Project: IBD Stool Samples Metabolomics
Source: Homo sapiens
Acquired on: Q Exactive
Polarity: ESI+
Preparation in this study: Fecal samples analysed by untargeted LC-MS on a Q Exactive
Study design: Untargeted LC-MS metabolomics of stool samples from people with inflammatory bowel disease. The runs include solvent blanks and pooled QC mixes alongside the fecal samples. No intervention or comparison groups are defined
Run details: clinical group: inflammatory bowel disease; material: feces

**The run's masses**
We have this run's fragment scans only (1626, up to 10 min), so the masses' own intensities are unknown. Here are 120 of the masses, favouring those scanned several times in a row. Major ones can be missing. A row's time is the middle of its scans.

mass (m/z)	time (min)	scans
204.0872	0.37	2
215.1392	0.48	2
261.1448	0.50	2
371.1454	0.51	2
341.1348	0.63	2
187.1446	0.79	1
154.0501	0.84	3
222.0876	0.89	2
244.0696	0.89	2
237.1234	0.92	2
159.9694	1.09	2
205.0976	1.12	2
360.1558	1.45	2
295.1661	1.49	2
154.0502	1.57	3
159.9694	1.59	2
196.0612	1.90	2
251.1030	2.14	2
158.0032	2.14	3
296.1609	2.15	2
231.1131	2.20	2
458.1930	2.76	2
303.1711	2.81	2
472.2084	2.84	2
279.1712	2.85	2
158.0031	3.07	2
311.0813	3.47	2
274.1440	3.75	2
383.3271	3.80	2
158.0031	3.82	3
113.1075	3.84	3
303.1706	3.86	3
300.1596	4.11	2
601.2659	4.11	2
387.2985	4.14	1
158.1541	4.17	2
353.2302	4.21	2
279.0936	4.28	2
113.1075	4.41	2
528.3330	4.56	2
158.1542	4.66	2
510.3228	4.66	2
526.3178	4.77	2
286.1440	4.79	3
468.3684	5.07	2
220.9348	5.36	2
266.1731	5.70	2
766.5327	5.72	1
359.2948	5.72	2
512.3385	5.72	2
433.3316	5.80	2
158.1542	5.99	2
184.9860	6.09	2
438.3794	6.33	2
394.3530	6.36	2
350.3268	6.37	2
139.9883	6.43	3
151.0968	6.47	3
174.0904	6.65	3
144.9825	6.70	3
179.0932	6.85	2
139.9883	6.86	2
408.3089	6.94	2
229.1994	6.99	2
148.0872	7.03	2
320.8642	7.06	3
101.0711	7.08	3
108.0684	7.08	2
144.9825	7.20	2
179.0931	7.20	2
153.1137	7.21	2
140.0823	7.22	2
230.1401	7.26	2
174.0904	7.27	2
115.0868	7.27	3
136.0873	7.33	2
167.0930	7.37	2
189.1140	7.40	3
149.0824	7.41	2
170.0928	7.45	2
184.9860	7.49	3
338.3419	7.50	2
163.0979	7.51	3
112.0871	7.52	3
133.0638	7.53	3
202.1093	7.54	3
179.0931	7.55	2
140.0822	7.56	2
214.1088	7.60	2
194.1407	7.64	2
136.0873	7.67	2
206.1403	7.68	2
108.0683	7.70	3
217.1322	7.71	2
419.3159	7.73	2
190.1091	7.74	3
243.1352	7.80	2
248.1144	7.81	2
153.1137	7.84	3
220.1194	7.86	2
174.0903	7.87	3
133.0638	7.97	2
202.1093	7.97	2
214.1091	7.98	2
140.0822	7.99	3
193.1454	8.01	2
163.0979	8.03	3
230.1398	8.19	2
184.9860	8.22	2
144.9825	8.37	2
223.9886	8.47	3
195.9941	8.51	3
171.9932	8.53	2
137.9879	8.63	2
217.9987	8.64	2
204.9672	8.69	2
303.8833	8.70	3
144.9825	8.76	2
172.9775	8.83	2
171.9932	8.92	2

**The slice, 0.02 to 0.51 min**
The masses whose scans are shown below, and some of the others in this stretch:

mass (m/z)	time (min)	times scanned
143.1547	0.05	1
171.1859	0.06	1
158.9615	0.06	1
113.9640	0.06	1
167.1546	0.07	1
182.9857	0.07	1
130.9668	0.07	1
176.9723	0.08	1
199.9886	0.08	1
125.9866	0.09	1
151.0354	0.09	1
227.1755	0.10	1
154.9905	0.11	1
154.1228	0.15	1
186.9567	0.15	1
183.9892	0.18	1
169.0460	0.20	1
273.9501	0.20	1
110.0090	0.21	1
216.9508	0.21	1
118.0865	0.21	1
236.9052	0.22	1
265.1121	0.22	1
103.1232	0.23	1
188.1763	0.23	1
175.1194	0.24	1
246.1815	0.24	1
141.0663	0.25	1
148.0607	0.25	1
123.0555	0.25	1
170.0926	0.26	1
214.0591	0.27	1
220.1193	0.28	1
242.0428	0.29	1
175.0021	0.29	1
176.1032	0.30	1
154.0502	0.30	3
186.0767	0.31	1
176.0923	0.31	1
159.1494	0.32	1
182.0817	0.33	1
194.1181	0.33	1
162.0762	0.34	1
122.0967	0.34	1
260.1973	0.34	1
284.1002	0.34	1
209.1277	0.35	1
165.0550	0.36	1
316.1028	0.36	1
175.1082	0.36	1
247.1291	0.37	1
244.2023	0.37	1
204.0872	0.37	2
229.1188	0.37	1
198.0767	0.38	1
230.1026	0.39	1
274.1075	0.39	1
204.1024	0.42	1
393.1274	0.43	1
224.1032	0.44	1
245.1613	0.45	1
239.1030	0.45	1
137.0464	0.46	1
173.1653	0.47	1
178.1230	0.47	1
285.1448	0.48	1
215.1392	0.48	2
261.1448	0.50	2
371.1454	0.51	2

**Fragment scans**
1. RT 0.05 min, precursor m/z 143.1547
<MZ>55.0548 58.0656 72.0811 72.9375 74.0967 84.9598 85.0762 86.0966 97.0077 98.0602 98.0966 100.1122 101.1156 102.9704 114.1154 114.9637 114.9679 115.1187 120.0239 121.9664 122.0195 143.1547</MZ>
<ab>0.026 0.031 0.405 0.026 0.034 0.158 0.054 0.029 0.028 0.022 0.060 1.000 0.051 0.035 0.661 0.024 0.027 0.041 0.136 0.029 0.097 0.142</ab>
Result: Ion C8H19N2+, likely [M+H]+ of C8H18N2; structure open.
Fragment ions: m/z 143.1547 C8H19N2+ precursor; m/z 100.1122 C6H14N+ (loss of C2H5N); m/z 98.0966 C6H12N+ (loss of C2H7N); m/z 85.0762 C4H9N2+ (loss of C4H10); m/z 72.0811 C4H10N+ (loss of C4H9N)

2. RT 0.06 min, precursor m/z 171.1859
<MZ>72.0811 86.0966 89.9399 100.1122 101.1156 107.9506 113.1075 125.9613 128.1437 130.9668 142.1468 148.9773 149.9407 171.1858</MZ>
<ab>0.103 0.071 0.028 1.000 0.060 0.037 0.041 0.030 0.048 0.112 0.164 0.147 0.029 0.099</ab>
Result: Ion C10H23N2+, likely [M+H]+ of C10H22N2; structure open.
Ranked candidates for C10H22N2 [M+H]+: 0.17 N,N,N',N'-tetraethylethene-1,2-diamine, CCN(C=CN(CC)CC)CC; 0.83 other
Fragment ions: m/z 171.1858 C10H23N2+ precursor; m/z 128.1437 C8H18N+ (loss of C2H5N); m/z 113.1075 C6H13N2+ (loss of C4H10); m/z 100.1122 C6H14N+ (loss of C4H9N); m/z 86.0966 C5H12N+ (loss of C5H11N); m/z 72.0811 C4H10N+ (loss of C6H13N)

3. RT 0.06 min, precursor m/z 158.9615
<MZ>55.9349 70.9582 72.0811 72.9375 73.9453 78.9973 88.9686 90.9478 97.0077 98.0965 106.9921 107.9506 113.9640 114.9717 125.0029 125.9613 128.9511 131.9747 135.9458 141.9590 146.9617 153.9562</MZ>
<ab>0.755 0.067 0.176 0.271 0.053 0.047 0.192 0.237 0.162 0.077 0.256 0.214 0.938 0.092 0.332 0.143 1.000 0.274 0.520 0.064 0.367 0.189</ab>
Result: Reads as salt cluster ion.

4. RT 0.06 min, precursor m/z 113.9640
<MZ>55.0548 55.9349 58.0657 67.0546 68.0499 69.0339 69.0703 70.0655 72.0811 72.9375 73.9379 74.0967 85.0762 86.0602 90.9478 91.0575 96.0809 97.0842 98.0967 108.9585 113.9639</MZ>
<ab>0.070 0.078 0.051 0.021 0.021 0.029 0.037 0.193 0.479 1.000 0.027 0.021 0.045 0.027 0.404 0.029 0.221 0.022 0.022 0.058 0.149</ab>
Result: Probably not a sample metabolite as such: iron adduct ion, FeC2H4NO+. This scan alone may not settle the call.

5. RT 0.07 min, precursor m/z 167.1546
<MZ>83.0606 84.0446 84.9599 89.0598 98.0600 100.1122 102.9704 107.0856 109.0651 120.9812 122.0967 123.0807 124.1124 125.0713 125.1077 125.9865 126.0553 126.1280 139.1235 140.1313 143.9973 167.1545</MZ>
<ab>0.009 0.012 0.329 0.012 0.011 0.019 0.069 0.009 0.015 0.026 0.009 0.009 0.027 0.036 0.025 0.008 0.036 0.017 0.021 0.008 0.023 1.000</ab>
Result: Best ion formula, uncertain: C10H19N2+. The call may need more than this one scan.

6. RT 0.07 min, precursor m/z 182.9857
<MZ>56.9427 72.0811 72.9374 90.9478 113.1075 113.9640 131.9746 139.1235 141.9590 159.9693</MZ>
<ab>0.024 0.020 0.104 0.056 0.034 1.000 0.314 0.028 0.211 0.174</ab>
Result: Reads as inorganic or metal-containing ion.

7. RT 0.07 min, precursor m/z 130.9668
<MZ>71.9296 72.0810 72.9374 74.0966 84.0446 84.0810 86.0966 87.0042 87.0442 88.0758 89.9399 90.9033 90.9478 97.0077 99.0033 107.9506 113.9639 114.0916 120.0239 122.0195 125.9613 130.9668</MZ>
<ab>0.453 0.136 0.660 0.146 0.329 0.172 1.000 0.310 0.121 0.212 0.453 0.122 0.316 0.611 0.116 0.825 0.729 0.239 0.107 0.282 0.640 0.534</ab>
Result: Probably not a sample metabolite as such: iron adduct ion, FeC2H5NO2+.

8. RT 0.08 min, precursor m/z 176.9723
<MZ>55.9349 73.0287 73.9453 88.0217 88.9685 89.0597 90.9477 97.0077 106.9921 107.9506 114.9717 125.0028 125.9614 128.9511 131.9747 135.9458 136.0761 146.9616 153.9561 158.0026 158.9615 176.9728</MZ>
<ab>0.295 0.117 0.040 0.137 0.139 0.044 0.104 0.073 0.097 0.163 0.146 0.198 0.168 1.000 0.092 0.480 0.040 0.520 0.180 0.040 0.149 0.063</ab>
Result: Reads as inorganic or metal-containing ion.

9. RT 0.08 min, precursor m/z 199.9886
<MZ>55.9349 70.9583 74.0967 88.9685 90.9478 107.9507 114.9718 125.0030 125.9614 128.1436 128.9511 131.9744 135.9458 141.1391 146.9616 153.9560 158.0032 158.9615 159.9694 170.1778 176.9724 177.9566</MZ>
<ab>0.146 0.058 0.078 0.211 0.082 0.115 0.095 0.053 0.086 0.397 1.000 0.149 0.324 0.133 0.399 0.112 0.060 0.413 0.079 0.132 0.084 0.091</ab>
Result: Reads as inorganic or metal-containing ion.

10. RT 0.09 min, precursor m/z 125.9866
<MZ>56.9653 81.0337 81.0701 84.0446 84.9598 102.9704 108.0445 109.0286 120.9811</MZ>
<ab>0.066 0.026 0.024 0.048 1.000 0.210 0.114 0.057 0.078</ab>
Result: Probably not a sample metabolite as such: calcium adduct ion, CaC3H4NO2+.

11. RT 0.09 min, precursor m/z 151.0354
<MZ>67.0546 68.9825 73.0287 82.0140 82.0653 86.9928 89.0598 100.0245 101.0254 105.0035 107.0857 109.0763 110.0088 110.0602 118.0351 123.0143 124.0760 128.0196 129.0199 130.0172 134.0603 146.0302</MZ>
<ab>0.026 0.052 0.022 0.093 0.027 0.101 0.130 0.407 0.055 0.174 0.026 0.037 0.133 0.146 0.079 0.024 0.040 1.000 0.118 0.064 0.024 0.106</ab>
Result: Probably not a sample metabolite as such: magnesium adduct ion, MgC5H7N2O2+.

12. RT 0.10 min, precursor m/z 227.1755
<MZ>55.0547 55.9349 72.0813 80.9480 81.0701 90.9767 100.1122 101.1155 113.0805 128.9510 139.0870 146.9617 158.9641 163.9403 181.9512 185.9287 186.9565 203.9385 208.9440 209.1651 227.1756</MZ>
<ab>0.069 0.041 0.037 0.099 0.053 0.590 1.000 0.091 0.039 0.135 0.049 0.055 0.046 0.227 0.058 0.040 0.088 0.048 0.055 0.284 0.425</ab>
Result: Best ion formula, uncertain: C12H23N2O2+.
Ranked candidates for C12H22N2O2 [M+H]+: 0.24 1,8-diazacyclotetradecane-2,7-dione, O=C1CCCCC(=O)NCCCCCCN1; 0.76 other
Fragment ions: m/z 227.1756 C12H23N2O2+ precursor; m/z 209.1651 C12H21N2O+ (loss of H2O); m/z 139.0870 C7H11N2O+ (loss of C5H12O); m/z 100.1122 C6H14N+ (loss of C6H9NO2); m/z 81.0701 C6H9+ (loss of C6H14N2O2); m/z 55.0547 C4H7+ (loss of C8H16N2O2)

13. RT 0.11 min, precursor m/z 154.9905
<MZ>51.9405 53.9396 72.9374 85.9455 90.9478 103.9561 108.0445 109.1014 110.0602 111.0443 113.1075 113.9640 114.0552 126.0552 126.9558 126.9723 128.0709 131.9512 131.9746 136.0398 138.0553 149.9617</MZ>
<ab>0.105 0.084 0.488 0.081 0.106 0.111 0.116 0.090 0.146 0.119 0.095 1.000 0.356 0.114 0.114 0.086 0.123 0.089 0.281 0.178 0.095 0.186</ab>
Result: Probably not a sample metabolite as such: iron adduct ion, FeC4H7N2O+.

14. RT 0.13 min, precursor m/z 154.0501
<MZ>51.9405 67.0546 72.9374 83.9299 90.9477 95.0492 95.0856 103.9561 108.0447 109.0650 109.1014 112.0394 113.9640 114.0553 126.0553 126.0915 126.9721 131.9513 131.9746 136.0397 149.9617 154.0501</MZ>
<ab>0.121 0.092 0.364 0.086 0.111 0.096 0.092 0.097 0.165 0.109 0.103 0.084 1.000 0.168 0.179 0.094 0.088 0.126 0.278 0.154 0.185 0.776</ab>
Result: Ion C7H8NO3+, likely [M+H]+ of C7H7NO3; structure open.

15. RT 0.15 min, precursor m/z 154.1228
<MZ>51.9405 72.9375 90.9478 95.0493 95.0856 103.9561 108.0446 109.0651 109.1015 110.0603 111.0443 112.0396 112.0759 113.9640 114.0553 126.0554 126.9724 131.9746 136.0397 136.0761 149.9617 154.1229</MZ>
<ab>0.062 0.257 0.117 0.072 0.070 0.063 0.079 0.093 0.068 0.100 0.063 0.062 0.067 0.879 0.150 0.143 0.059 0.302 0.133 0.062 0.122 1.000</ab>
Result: Best ion formula, uncertain: C9H16NO+. This scan alone may not settle the call. Some main peaks are unassigned, so the spectrum may be mixed.

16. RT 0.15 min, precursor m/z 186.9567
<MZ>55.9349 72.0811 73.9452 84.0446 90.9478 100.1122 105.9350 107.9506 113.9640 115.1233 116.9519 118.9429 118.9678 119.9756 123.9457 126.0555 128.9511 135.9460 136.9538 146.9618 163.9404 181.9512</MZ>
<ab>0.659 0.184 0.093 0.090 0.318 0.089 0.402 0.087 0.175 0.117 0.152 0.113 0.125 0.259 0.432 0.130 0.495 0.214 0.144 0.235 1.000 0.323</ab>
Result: Reads as inorganic or metal-containing ion.

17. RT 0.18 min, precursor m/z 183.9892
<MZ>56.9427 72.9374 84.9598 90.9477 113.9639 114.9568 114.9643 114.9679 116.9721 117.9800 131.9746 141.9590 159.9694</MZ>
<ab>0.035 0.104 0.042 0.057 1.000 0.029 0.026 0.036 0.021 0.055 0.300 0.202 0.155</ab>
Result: Reads as inorganic or metal-containing ion.

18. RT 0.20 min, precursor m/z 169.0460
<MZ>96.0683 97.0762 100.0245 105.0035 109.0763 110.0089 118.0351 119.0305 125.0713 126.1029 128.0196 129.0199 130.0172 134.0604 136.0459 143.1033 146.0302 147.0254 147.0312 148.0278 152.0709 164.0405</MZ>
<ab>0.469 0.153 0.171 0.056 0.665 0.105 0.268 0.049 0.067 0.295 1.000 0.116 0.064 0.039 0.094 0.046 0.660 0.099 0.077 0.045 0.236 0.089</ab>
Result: Probably not a sample metabolite as such: magnesium adduct ion, MgC5H9N2O3+. This scan alone may not settle the call.

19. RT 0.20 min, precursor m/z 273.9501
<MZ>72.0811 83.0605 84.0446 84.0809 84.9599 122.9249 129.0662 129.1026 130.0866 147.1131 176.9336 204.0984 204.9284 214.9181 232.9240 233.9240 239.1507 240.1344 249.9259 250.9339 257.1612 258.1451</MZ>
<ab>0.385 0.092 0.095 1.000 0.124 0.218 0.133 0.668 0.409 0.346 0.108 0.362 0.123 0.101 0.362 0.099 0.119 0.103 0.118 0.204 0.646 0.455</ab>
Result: Reads as inorganic or metal-containing ion. This scan alone may not settle the call.

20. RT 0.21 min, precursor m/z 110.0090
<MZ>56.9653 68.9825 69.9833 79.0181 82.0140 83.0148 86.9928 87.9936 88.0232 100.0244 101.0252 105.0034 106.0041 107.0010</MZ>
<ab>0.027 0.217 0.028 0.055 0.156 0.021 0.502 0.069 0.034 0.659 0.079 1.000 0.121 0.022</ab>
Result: Probably not a sample metabolite as such: magnesium adduct ion, MgC3H4NO2+.

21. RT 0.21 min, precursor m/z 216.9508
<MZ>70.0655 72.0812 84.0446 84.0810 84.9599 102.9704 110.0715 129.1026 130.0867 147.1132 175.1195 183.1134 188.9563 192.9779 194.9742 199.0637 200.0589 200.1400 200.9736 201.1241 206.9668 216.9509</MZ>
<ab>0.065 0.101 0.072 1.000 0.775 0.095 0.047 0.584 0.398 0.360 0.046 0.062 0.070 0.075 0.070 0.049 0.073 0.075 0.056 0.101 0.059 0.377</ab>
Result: No annotation.

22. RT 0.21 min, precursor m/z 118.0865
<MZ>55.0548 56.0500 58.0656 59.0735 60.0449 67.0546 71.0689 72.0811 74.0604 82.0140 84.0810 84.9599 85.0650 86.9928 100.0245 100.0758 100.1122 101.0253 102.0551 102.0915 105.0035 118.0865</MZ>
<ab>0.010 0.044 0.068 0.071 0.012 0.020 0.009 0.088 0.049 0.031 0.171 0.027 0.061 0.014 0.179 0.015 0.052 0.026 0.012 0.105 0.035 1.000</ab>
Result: The ion is C5H12NO2+.

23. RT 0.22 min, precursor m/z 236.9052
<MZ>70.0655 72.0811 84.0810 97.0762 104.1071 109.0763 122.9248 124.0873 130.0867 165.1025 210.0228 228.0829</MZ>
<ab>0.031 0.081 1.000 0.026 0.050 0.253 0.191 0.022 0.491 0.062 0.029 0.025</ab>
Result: No confident match or formula.

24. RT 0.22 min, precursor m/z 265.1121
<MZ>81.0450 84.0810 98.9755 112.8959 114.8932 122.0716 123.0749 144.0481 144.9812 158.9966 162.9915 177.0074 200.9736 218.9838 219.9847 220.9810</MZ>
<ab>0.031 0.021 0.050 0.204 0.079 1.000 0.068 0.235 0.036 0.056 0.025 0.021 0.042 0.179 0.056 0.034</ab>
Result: The ion is C12H17N4OS+. Class: Diazines. This scan alone may not settle the call.
Fragment ions: m/z 144.0481 C6H10NOS+ (loss of C6H7N3); m/z 122.0716 C6H8N3+ (loss of C6H9NOS)

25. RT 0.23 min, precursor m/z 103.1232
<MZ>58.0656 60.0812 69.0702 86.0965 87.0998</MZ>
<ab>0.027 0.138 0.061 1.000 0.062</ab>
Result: [M+H]+ of C5H14N2, probably Cadaverine, NCCCCCN. Class: Organonitrogen compounds.
Ranked candidates for C5H14N2 [M+H]+: 0.74 Cadaverine, NCCCCCN; 0.26 other
Fragment ions: m/z 86.0965 C5H12N+ (loss of NH3); m/z 60.0812 C3H10N+ (loss of C2H5N)

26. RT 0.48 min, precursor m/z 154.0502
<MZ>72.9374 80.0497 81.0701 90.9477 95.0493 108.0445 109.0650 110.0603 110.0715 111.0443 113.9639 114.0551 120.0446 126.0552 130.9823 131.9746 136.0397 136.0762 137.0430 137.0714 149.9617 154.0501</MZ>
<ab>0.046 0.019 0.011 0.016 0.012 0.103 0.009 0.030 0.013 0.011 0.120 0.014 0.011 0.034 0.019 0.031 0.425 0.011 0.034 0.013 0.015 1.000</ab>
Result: Ion C7H8NO3+, likely [M+H]+ of C7H7NO3; structure open. Class: Benzene and substituted derivatives.
Ranked candidates for C7H7NO3 [M+H]+: 0.31 5-Aminosalicylic acid, Nc1ccc(O)c(C(=O)O)c1; 0.06 Iso-maleimycin, O=C1NC(=O)C2=C1CC(O)C2; 0.06 2-Amino-5-hydroxybenzoic acid, Nc1ccc(O)cc1C(=O)O; 0.06 3-Hydroxyanthranilic acid, Nc1c(O)cccc1C(=O)O; 0.51 other
Fragment ions: m/z 154.0501 C7H8NO3+ precursor; m/z 136.0397 C7H6NO2+ (loss of H2O); m/z 126.0552 C6H8NO2+ (loss of CO); m/z 110.0603 C6H8NO+ (loss of CO2); m/z 108.0445 C6H6NO+ (loss of CH2O2); m/z 80.0497 C5H6N+ (loss of C2H2O3)

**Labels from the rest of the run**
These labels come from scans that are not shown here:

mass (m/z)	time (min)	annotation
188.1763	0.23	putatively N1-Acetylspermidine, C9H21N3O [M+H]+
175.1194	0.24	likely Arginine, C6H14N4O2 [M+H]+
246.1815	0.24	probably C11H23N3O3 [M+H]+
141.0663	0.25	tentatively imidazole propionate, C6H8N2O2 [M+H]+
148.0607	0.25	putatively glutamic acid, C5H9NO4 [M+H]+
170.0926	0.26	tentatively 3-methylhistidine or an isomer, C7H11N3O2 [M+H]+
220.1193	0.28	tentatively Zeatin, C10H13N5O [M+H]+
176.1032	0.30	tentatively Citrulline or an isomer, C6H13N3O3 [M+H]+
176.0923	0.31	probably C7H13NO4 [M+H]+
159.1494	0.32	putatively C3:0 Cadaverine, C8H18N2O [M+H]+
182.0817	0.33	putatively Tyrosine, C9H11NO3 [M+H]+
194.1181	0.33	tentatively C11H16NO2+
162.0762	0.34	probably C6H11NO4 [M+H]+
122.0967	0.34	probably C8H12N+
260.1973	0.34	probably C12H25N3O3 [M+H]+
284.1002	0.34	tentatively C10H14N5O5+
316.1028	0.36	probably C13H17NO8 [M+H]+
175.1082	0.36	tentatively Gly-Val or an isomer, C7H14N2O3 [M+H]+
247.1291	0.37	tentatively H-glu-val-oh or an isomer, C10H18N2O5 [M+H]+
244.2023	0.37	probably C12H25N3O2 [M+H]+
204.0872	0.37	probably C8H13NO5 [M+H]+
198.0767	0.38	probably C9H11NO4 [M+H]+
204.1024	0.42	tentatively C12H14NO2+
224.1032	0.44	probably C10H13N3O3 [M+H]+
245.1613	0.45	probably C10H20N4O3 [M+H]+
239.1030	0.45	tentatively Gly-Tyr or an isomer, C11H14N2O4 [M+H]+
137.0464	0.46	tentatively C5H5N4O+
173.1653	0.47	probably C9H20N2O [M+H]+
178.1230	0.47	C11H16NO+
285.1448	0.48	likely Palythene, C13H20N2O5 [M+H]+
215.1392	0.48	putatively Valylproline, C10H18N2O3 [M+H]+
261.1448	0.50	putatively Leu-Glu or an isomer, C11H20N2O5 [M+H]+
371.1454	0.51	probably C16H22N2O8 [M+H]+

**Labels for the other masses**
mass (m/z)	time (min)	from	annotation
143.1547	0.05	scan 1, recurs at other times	probably C8H18N2 [M+H]+ (perhaps background, or a peak's tail)
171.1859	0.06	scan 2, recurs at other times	probably C10H22N2 [M+H]+ (perhaps background, or a peak's tail)
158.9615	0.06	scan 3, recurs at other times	probably a salt cluster ion (perhaps background, or a peak's tail)
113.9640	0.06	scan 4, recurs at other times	probably an iron adduct ion (perhaps background, or a peak's tail)
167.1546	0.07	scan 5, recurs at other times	tentatively C10H19N2+ (perhaps background, or a peak's tail)
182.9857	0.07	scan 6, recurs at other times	probably an inorganic or metal-containing ion (perhaps background, or a peak's tail)
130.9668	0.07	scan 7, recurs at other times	probably an iron adduct ion (perhaps background, or a peak's tail)
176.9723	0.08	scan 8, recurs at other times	probably an inorganic or metal-containing ion (perhaps background, or a peak's tail)
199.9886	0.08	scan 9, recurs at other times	probably an inorganic or metal-containing ion (perhaps background, or a peak's tail)
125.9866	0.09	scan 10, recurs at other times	probably a calcium adduct ion (perhaps background, or a peak's tail)
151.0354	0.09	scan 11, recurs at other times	probably a magnesium adduct ion (perhaps background, or a peak's tail)
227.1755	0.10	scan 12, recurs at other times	tentatively C12H23N2O2+ (perhaps background, or a peak's tail)
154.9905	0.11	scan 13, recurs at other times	probably an iron adduct ion (perhaps background, or a peak's tail)
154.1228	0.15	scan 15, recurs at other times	tentatively C9H16NO+ (the spectrum may be mixed) (perhaps background, or a peak's tail)
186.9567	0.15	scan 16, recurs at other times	probably an inorganic or metal-containing ion (perhaps background, or a peak's tail)
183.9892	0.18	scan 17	probably an inorganic or metal-containing ion
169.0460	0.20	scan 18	probably a magnesium adduct ion
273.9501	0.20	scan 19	probably an inorganic or metal-containing ion
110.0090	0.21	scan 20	probably a magnesium adduct ion
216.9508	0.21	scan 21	unlabelled
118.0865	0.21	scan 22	probably C5H12NO2+
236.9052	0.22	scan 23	unlabelled
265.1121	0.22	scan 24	probably C12H17N4OS+
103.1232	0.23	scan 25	likely Cadaverine, C5H14N2 [M+H]+
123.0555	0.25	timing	probably [M+H-H2O]+ of the molecule that gives 141.0663 (tentatively imidazole propionate)
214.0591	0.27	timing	probably [M+K]+ of the molecule that gives 176.1032 (tentatively Citrulline or an isomer)
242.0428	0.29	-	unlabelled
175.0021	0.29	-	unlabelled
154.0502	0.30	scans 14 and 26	probably C7H7NO3 [M+H]+
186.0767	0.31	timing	probably [M+H-H2O]+ of the molecule that gives 204.0872 (C8H13NO5)
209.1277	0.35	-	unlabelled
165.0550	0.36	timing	probably [M+H-NH3]+ of the molecule that gives 182.0817 (putatively Tyrosine)
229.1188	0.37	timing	probably [M+H-H2O]+ of the molecule that gives 247.1291 (tentatively H-glu-val-oh or an isomer)
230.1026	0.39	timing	probably [M+H-NH3]+ of the molecule that gives 247.1291 (tentatively H-glu-val-oh or an isomer)
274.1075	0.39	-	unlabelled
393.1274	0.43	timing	probably [M+Na]+ of the molecule that gives 371.1454 (C16H22N2O8)

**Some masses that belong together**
- At 0.25 min, 2 masses probably come from one molecule, tentatively imidazole propionate (C6H8N2O2): 141.0663 [M+H]+ and 123.0555 [M+H-H2O]+.
- At 0.30 min, 2 masses probably come from one molecule, tentatively Citrulline or an isomer (C6H13N3O3): 176.1032 [M+H]+ and 214.0591 [M+K]+.
- At 0.33 min, 2 masses probably come from one molecule, putatively Tyrosine (C9H11NO3): 182.0817 [M+H]+ and 165.0550 [M+H-NH3]+.
- At 0.37 min, 3 masses probably come from one molecule, tentatively H-glu-val-oh or an isomer (C10H18N2O5): 247.1291 [M+H]+, 229.1188 [M+H-H2O]+ and 230.1026 [M+H-NH3]+.
- At 0.37 min, 2 masses probably come from one molecule, C8H13NO5: 204.0872 [M+H]+ and 186.0767 [M+H-H2O]+.
- At 0.51 min, 2 masses probably come from one molecule, C16H22N2O8: 371.1454 [M+H]+ and 393.1274 [M+Na]+.